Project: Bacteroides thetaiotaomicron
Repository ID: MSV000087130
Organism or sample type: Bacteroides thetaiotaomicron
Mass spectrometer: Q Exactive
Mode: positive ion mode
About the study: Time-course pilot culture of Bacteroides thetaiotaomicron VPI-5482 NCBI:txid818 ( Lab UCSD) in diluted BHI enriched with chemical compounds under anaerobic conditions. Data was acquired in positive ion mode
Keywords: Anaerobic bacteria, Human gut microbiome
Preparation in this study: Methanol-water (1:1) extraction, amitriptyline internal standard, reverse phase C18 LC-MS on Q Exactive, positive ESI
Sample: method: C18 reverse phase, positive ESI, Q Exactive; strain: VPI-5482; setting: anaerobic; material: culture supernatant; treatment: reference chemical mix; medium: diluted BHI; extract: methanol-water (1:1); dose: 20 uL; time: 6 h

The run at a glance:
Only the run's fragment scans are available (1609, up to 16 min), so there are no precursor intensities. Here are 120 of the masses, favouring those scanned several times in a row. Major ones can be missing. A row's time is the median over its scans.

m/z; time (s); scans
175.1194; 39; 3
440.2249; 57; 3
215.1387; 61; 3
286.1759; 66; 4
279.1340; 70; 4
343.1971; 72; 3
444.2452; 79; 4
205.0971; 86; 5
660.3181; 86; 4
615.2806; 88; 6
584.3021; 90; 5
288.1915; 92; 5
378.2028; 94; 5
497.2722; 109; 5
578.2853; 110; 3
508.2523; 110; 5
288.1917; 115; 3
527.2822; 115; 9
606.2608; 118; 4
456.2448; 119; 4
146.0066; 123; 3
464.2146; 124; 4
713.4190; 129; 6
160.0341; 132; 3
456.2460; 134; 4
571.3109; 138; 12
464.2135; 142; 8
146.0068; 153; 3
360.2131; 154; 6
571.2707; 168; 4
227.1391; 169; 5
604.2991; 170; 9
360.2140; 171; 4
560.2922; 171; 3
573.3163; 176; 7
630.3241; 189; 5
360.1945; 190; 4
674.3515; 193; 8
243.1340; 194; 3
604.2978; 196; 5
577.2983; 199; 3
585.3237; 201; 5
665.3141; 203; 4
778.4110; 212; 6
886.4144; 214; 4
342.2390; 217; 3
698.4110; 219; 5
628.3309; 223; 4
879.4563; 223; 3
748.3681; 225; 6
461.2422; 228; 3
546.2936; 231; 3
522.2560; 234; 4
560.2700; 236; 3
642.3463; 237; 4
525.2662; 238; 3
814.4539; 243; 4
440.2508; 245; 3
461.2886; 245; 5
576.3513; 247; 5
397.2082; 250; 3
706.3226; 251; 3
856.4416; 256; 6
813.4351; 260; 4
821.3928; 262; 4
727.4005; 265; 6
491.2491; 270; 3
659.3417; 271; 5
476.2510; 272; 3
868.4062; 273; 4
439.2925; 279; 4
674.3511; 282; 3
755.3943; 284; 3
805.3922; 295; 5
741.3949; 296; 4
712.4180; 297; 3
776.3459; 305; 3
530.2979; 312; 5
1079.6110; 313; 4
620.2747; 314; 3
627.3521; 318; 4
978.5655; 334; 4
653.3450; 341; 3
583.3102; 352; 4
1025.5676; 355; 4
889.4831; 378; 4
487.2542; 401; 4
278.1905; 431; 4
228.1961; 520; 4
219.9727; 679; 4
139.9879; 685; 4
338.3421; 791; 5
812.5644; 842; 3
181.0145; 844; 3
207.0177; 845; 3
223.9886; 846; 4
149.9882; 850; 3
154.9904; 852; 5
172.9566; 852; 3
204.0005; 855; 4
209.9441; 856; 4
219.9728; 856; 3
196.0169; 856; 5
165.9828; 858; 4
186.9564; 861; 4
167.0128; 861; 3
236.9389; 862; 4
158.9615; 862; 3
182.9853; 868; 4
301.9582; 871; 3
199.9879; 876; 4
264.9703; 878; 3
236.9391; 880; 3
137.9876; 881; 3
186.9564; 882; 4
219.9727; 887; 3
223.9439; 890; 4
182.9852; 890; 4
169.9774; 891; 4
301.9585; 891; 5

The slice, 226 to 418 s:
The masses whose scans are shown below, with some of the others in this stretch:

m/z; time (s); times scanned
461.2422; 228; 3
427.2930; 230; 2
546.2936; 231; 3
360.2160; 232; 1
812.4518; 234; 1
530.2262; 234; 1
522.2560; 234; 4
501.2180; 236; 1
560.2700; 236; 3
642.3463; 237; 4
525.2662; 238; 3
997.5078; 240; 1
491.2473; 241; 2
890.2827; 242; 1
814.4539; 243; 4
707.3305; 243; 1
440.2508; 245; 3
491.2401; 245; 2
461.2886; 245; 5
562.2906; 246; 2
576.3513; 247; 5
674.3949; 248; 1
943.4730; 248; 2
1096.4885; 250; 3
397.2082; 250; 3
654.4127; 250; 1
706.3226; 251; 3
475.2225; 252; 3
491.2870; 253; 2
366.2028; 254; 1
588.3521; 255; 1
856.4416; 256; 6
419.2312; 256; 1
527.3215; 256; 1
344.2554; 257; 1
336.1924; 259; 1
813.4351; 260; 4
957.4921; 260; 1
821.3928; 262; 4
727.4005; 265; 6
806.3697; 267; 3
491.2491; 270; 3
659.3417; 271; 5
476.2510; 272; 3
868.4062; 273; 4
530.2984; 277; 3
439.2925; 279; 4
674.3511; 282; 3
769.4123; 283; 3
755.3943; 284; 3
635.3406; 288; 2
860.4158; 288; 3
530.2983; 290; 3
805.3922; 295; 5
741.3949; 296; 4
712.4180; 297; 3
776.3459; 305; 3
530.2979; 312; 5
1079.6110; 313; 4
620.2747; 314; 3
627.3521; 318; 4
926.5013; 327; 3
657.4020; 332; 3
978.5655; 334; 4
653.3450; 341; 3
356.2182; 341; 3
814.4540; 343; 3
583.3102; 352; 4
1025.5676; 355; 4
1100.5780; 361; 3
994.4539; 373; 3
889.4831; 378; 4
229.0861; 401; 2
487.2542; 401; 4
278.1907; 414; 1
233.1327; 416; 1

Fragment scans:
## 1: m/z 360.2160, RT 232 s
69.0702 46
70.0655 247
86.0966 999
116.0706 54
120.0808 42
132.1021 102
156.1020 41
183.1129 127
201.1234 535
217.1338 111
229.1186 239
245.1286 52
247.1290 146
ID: By mass alone: 132.1021 C6H14NO2+, 116.0706 C5H10NO2+, 86.0966 C5H12N+, 70.0655 C4H8N+. Often a marker: 86.0966 (leucine or isoleucine immonium), 70.0655 (proline immonium); isomers are possible. No formula scored well. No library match.

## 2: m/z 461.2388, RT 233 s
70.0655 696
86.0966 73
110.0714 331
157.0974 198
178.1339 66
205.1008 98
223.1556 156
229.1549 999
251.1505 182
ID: By mass alone: 157.0974 C7H13N2O2+, 86.0966 C5H12N+, 70.0655 C4H8N+. Often a marker: 70.0655 (proline immonium); isomers are possible. Candidate ion formulas, none certain: C23H33N4O6+ 0.13. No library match.

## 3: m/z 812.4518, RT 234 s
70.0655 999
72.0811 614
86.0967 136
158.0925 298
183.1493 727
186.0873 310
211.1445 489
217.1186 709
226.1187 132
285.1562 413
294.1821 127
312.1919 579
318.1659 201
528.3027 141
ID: Ion formula probably C36H62N9O12+.
Annotated peaks: 294.1821: C15H24N3O3+; 226.1187: C10H16N3O3+; 211.1445: C11H19N2O2+; 186.0873: C7H12N3O3+; 183.1493: C10H19N2O+; 158.0925: C6H12N3O2+; 86.0967: C5H12N+; 72.0811: C4H10N+; 70.0655: C4H8N+

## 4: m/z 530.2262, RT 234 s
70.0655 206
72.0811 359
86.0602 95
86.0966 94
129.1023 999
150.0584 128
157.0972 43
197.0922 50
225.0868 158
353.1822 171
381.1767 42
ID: By mass alone: 86.0966 C5H12N+, 86.0602 C4H8NO+, 72.0811 C4H10N+, 70.0655 C4H8N+. Often a marker: 70.0655 (proline immonium); isomers are possible. No formula scored well. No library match.

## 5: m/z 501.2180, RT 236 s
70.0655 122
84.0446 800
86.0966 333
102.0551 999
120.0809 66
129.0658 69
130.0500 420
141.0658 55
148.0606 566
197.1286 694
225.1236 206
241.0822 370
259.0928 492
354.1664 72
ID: Likely formula C21H32N4O10 ([M+H]+, ion C21H33N4O10+).
Chance of each structure for C21H32N4O10 [M+H]+: CC(C)CC(NC(=O)C1CCC(=O)N1)C(=O)NC(CCC(=O)O)C(=O)NC(CCC(=O)O)C(=O)O (in silico): 13%; CCC(C)C(NC(=O)C1CCC(=O)N1)C(=O)NC(CCC(=O)O)C(=O)NC(CCC(=O)O)C(=O)O (in silico): 5%; other: 82%
Annotated peaks: 354.1664: C16H24N3O6+; 259.0928: C10H15N2O6+; 241.0822: C10H13N2O5+; 225.1236: C11H17N2O3+; 197.1286: C10H17N2O2+; 148.0606: C5H10NO4+; 141.0658: C6H9N2O2+; 130.0500: C5H8NO3+; 129.0658: C5H9N2O2+; 120.0809: C8H10N+; 102.0551: C4H8NO2+; 86.0966: C5H12N+; 84.0446: C4H6NO+; 70.0655: C4H8N+

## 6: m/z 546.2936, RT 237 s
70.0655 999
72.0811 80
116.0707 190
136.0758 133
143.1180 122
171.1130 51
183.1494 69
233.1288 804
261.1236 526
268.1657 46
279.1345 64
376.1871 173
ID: Tentatively CC(N)C(=O)NC(C(=O)N1CCCC1C(=O)NC(Cc1ccc(O)cc1)C(=O)N1CCCC1C(=O)O)C(C)C or a related isomer (C27H39N5O7, [M+H]+).
Annotated peaks: 376.1871: C19H26N3O5+; 279.1345: C14H19N2O4+; 268.1657: C13H22N3O3+; 261.1236: C14H17N2O3+; 233.1288: C13H17N2O2+; 183.1494: C10H19N2O+; 171.1130: C8H15N2O2+; 143.1180: C7H15N2O+; 136.0758: C8H10NO+; 116.0707: C5H10NO2+; 72.0811: C4H10N+; 70.0655: C4H8N+

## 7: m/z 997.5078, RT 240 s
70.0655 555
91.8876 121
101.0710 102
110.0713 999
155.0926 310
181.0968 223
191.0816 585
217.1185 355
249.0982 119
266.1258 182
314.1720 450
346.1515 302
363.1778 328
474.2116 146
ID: Likely formula C46H68N12O13 ([M+H]+, ion C46H69N12O13+).
Annotated peaks: 266.1258: C11H16N5O3+; 191.0816: C10H11N2O2+; 181.0968: C9H13N2O2+; 155.0926: C6H11N4O+; 110.0713: C5H8N3+; 101.0710: C4H9N2O+; 70.0655: C4H8N+

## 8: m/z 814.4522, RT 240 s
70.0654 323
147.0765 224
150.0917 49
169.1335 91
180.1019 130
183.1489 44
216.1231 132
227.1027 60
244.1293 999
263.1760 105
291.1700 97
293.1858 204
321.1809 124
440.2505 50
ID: By mass alone: 147.0765 C5H11N2O3+, 70.0654 C4H8N+. Often a marker: 70.0654 (proline immonium); isomers are possible. No formula scored well. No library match.

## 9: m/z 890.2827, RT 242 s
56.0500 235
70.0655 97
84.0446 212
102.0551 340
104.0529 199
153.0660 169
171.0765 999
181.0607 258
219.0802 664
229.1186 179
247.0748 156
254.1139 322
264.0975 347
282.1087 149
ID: By mass alone: 171.0765 C7H11N2O3+, 102.0551 C4H8NO2+, 84.0446 C4H6NO+, 70.0655 C4H8N+, 56.0500 C3H6N+. Often a marker: 84.0446 (glutamate or glutamine fragment); isomers are possible. No formula scored well. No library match.

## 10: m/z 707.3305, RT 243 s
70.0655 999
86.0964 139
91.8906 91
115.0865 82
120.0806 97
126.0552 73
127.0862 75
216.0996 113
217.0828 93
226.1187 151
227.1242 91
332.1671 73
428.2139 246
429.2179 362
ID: By mass alone: 126.0552 C6H8NO2+, 120.0806 C8H10N+, 115.0865 C5H11N2O+, 86.0964 C5H12N+, 70.0655 C4H8N+. Often a marker: 70.0655 (proline immonium); isomers are possible. No formula scored well. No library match.

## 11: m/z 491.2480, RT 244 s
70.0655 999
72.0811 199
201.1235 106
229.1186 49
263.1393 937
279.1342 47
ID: Likely formula C24H34N4O7 ([M+H]+, ion C24H35N4O7+). A better scan would help confirm this.
Chance of each structure for C24H34N4O7 [M+H]+: CC(C)C(NC(=O)C(N)CCC(=O)O)C(=O)N1CCCC1C(=O)NC(Cc1ccccc1)C(=O)O (in silico): 15%; CCC(C)C(NC(=O)C(N)CC(=O)O)C(=O)N1CCCC1C(=O)NC(Cc1ccccc1)C(=O)O: 9%; other: 76%
Annotated peaks: 279.1342: C14H19N2O4+; 263.1393: C14H19N2O3+; 229.1186: C10H17N2O4+; 201.1235: C9H17N2O3+; 72.0811: C4H10N+; 70.0655: C4H8N+

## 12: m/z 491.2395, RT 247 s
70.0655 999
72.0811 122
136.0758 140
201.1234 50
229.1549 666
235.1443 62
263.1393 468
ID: By mass alone: 72.0811 C4H10N+, 70.0655 C4H8N+. Often a marker: 70.0655 (proline immonium); isomers are possible. Candidate ion formulas, none certain: C25H35N2O8+ 0.41. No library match.

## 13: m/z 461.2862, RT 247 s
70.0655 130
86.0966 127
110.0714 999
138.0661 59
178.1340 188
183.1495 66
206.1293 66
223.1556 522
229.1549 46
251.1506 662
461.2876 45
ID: By mass alone: 138.0661 C6H8N3O+, 86.0966 C5H12N+, 70.0655 C4H8N+. No formula scored well. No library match.

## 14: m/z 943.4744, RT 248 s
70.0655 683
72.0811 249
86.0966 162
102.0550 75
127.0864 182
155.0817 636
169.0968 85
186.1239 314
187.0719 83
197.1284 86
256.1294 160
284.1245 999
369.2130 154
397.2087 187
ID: Ion formula probably C40H67N10O16+.
Annotated peaks: 197.1284: C10H17N2O2+; 186.1239: C8H16N3O2+; 169.0968: C8H13N2O2+; 155.0817: C7H11N2O2+; 127.0864: C6H11N2O+; 102.0550: C4H8NO2+; 86.0966: C5H12N+; 72.0811: C4H10N+; 70.0655: C4H8N+

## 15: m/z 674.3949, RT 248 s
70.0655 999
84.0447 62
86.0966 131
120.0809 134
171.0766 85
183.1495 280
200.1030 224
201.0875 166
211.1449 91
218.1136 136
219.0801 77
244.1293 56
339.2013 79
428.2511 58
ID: By mass alone: 120.0809 C8H10N+, 86.0966 C5H12N+, 84.0447 C4H6NO+, 70.0655 C4H8N+. Often a marker: 70.0655 (proline immonium); isomers are possible. No formula scored well. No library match.

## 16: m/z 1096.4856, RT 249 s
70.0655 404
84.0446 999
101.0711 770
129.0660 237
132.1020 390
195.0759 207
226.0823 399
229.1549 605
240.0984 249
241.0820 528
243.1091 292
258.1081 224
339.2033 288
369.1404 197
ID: By mass alone: 129.0660 C5H9N2O2+, 101.0711 C4H9N2O+, 84.0446 C4H6NO+, 70.0655 C4H8N+. Often a marker: 84.0446 (glutamate or glutamine fragment), 70.0655 (proline immonium); isomers are possible. No formula scored well. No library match.

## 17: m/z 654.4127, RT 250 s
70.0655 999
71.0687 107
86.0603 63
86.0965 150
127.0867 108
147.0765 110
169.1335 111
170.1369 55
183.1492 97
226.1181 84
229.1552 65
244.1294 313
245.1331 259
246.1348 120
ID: By mass alone: 147.0765 C5H11N2O3+, 86.0965 C5H12N+, 86.0603 C4H8NO+, 70.0655 C4H8N+. Often a marker: 86.0965 (leucine or isoleucine immonium), 70.0655 (proline immonium); isomers are possible. No formula scored well. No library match.

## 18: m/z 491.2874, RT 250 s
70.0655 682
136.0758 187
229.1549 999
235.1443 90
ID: Ion formula probably C25H39N4O6+.
Annotated peaks: 235.1443: C13H19N2O2+; 229.1549: C11H21N2O3+; 136.0758: C8H10NO+; 70.0655: C4H8N+

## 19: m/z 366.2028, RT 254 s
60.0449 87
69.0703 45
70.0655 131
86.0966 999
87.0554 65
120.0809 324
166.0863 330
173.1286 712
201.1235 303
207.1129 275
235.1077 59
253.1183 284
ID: Tentatively Ser-Leu-Phe, CC(C)CC(NC(=O)C(N)CO)C(=O)NC(Cc1ccccc1)C(=O)O or a related isomer (C18H27N3O5, [M+H]+).
Chance of each structure for C18H27N3O5 [M+H]+: Ser-Leu-Phe, CC(C)CC(NC(=O)C(N)CO)C(=O)NC(Cc1ccccc1)C(=O)O: 26%; Ser-Ile-Phe, CCC(C)C(NC(=O)C(N)CO)C(=O)NC(Cc1ccccc1)C(=O)O: 7%; other: 67%
Annotated peaks: 253.1183: C12H17N2O4+; 235.1077: C12H15N2O3+; 207.1129: C11H15N2O2+; 201.1235: C9H17N2O3+; 173.1286: C8H17N2O2+; 166.0863: C9H12NO2+; 120.0809: C8H10N+; 87.0554: C3H7N2O+; 86.0966: C5H12N+; 70.0655: C4H8N+; 69.0703: C5H9+; 60.0449: C2H6NO+

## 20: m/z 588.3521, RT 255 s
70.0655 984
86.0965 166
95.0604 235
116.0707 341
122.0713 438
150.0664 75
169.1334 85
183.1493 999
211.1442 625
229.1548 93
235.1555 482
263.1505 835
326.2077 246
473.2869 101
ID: Ion formula probably C29H46N7O6+. A better scan would help confirm this.
Annotated peaks: 473.2869: C24H37N6O4+; 235.1555: C12H19N4O+; 229.1548: C11H21N2O3+; 211.1442: C11H19N2O2+; 183.1493: C10H19N2O+; 169.1334: C9H17N2O+; 150.0664: C7H8N3O+; 122.0713: C6H8N3+; 116.0707: C5H10NO2+; 95.0604: C5H7N2+; 86.0965: C5H12N+; 70.0655: C4H8N+

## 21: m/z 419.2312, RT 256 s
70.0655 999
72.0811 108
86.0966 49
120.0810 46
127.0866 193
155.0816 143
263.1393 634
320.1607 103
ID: Ion formula probably C21H31N4O5+. Another ion of the same compound would help confirm this.
Annotated peaks: 320.1607: C16H22N3O4+ loss of C5H9NO; 263.1393: C14H19N2O3+; 155.0816: C7H11N2O2+; 127.0866: C6H11N2O+; 120.0810: C8H10N+; 86.0966: C5H12N+; 72.0811: C4H10N+; 70.0655: C4H8N+

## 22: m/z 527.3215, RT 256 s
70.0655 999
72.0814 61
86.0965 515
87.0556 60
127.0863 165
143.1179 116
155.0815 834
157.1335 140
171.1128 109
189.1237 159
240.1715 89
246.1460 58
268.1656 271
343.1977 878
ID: Likely formula C24H42N6O7 ([M+H]+, ion C24H43N6O7+).
Annotated peaks: 343.1977: C15H27N4O5+; 268.1656: C13H22N3O3+; 240.1715: C12H22N3O2+; 189.1237: C8H17N2O3+; 171.1128: C8H15N2O2+; 157.1335: C8H17N2O+; 155.0815: C7H11N2O2+; 143.1179: C7H15N2O+; 127.0863: C6H11N2O+; 87.0556: C3H7N2O+; 86.0965: C5H12N+; 72.0814: C4H10N+; 70.0655: C4H8N+

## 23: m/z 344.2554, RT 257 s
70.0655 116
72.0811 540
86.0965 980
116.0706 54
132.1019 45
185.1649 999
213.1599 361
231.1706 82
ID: Likely formula C17H33N3O4 ([M+H]+, ion C17H34N3O4+).
Chance of each structure for C17H33N3O4 [M+H]+: Val-Ile-Ile, CCC(C)C(NC(=O)C(NC(=O)C(N)C(C)C)C(C)CC)C(=O)O: 6%; Val-Ile-Leu, CCC(C)C(NC(=O)C(N)C(C)C)C(=O)NC(CC(C)C)C(=O)O: 4%; Val-Leu-Ile, CCC(C)C(NC(=O)C(CC(C)C)NC(=O)C(N)C(C)C)C(=O)O: 3%; other: 87%
Annotated peaks: 231.1706: C11H23N2O3+; 213.1599: C11H21N2O2+; 185.1649: C10H21N2O+; 132.1019: C6H14NO2+; 116.0706: C5H10NO2+; 86.0965: C5H12N+; 72.0811: C4H10N+; 70.0655: C4H8N+

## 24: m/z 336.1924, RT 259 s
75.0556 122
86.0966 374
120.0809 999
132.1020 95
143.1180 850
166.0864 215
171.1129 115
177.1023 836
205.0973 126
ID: Tentatively Gly-Leu-Phe, CC(C)CC(NC(=O)CN)C(=O)NC(Cc1ccccc1)C(=O)O or a related isomer (C17H25N3O4, [M+H]+).
Chance of each structure for C17H25N3O4 [M+H]+: Gly-Leu-Phe, CC(C)CC(NC(=O)CN)C(=O)NC(Cc1ccccc1)C(=O)O: 29%; Gly-Phe-Leu, CC(C)CC(NC(=O)C(Cc1ccccc1)NC(=O)CN)C(=O)O: 5%; Gly-Phe-Ile, CCC(C)C(NC(=O)C(Cc1ccccc1)NC(=O)CN)C(=O)O: 5%; Gly-Ile-Phe, CCC(C)C(NC(=O)CN)C(=O)NC(Cc1ccccc1)C(=O)O: 5%; other: 56%
Annotated peaks: 205.0973: C11H13N2O2+; 177.1023: C10H13N2O+; 171.1129: C8H15N2O2+; 166.0864: C9H12NO2+; 143.1180: C7H15N2O+; 132.1020: C6H14NO2+; 120.0809: C8H10N+; 86.0966: C5H12N+; 75.0556: C2H7N2O+

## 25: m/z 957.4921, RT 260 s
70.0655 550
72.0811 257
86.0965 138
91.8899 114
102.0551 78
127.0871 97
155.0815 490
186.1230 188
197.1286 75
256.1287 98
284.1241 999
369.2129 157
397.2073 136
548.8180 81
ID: Ion formula probably C41H69N10O16+.
Annotated peaks: 256.1287: C11H18N3O4+; 197.1286: C10H17N2O2+; 186.1230: C8H16N3O2+; 155.0815: C7H11N2O2+; 127.0871: C6H11N2O+; 102.0551: C4H8NO2+; 86.0965: C5H12N+; 72.0811: C4H10N+; 70.0655: C4H8N+

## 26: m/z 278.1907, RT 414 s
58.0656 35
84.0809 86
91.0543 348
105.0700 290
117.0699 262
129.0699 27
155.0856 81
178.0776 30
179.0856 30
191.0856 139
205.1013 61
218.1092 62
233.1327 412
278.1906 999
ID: Amitriptyline, C20H23N, [M+H]+, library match (level 2). SMILES CN(C)CCC=C1c2ccccc2CCc2ccccc21 Regioisomers cannot be ruled out by MS2.
Annotated peaks: 278.1906: C20H24N+ precursor; 233.1327: C18H17+ loss of C2H7N; 218.1092: C17H14+•; 205.1013: C16H13+ from *C=C1c2ccccc2CCc2ccccc21; 191.0856: C15H11+ loss of C5H13N; 179.0856: C14H11+ loss of C6H13N; 155.0856: C12H11+; 129.0699: C10H9+; 117.0699: C9H9+; 105.0700: C8H9+; 91.0543: C7H7+ benzyl/tropylium; 84.0809: C5H10N+; 58.0656: C3H8N+ dimethyliminium

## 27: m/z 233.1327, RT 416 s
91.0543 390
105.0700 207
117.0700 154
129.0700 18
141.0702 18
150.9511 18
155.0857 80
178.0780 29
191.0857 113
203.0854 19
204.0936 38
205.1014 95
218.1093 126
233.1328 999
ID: Composition C18H17+; not identified further.
Annotated peaks: 233.1328: C18H17+ precursor; 218.1093: C17H14+•; 205.1014: C16H13+ loss of C2H4; 203.0854: C16H11+ loss of C2H6; 191.0857: C15H11+ loss of C3H6; 155.0857: C12H11+ loss of C6H6; 141.0702: C11H9+ loss of C7H8; 129.0700: C10H9+; 117.0700: C9H9+; 105.0700: C8H9+; 91.0543: C7H7+

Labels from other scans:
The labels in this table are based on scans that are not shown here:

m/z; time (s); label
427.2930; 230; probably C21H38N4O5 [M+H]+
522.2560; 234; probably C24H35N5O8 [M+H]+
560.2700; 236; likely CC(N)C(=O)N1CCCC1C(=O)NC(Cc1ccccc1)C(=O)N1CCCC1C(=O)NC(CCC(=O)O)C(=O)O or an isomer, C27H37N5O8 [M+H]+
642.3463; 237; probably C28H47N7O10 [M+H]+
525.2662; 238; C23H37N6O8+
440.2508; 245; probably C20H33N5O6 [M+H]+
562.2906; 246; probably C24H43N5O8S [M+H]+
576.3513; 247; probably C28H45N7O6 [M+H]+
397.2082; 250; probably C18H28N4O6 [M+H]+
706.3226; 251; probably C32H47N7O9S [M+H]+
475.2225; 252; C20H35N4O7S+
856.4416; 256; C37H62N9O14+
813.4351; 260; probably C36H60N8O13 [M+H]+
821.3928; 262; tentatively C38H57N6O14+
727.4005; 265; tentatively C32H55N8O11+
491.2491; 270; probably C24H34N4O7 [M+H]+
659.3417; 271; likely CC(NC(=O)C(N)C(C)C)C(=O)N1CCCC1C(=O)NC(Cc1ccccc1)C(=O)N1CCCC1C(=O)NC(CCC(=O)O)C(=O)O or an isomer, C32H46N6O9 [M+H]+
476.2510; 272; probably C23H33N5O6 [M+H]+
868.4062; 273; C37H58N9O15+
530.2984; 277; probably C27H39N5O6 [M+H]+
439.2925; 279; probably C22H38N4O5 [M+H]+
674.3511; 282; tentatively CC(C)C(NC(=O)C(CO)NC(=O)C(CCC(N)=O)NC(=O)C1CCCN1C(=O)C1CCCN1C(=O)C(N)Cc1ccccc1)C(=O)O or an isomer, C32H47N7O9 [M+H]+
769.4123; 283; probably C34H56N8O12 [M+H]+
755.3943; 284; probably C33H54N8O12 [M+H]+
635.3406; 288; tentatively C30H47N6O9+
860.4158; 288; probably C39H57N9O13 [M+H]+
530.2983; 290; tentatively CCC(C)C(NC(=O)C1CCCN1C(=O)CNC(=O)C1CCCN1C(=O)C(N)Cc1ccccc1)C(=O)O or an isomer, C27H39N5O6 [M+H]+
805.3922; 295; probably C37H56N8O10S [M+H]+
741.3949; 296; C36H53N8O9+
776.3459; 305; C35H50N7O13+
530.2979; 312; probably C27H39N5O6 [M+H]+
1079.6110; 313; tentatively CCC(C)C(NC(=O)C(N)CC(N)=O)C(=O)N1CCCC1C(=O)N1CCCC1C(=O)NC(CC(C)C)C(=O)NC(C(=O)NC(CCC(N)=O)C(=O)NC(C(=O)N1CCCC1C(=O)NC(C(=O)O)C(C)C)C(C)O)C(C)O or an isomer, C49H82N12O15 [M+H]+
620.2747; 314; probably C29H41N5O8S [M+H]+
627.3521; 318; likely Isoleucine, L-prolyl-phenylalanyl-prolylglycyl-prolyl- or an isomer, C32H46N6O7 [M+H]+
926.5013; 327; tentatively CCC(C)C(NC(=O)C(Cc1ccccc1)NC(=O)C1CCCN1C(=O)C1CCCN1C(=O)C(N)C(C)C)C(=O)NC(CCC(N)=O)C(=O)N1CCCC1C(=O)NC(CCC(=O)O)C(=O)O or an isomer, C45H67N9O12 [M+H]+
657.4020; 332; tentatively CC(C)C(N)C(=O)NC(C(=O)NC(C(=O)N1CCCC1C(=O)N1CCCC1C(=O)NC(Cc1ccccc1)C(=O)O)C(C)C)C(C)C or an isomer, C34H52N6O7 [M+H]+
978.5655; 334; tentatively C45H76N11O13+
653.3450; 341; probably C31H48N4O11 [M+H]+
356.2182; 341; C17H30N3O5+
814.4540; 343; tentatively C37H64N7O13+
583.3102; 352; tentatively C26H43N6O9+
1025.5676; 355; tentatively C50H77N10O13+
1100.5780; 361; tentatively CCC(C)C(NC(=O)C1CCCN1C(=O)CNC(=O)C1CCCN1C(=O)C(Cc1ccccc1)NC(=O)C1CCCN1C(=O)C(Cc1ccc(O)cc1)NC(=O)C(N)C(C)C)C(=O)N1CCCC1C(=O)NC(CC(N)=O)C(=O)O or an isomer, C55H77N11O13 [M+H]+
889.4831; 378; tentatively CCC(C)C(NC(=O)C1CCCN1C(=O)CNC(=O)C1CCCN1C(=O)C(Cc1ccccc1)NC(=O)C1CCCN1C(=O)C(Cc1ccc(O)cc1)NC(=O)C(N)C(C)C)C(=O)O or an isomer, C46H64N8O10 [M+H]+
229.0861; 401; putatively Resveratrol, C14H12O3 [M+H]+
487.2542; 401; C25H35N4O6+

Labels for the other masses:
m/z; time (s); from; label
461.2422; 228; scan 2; unknown
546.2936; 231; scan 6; tentatively CC(N)C(=O)NC(C(=O)N1CCCC1C(=O)NC(Cc1ccc(O)cc1)C(=O)N1CCCC1C(=O)O)C(C)C or an isomer, C27H39N5O7 [M+H]+
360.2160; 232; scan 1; unknown
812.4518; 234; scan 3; tentatively C36H62N9O12+
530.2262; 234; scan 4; unknown
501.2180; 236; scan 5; probably C21H32N4O10 [M+H]+
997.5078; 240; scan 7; probably C46H68N12O13 [M+H]+
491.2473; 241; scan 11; probably C24H34N4O7 [M+H]+
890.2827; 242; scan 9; unknown
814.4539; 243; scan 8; unknown
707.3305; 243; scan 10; unknown
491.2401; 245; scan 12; unknown
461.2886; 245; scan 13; unknown
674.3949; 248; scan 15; unknown
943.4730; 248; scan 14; tentatively C40H67N10O16+
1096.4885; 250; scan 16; unknown
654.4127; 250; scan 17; unknown
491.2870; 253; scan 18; tentatively C25H39N4O6+
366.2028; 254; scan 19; tentatively Ser-Leu-Phe or an isomer, C18H27N3O5 [M+H]+
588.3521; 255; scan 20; tentatively C29H46N7O6+
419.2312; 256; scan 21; tentatively C21H31N4O5+
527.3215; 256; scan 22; probably C24H42N6O7 [M+H]+
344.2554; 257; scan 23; probably C17H33N3O4 [M+H]+
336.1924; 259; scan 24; tentatively Gly-Leu-Phe or an isomer, C17H25N3O4 [M+H]+
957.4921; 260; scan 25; tentatively C41H69N10O16+
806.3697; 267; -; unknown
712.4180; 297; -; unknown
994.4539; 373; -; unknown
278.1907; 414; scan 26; putatively Amitriptyline, C20H23N [M+H]+
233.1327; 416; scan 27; C18H17+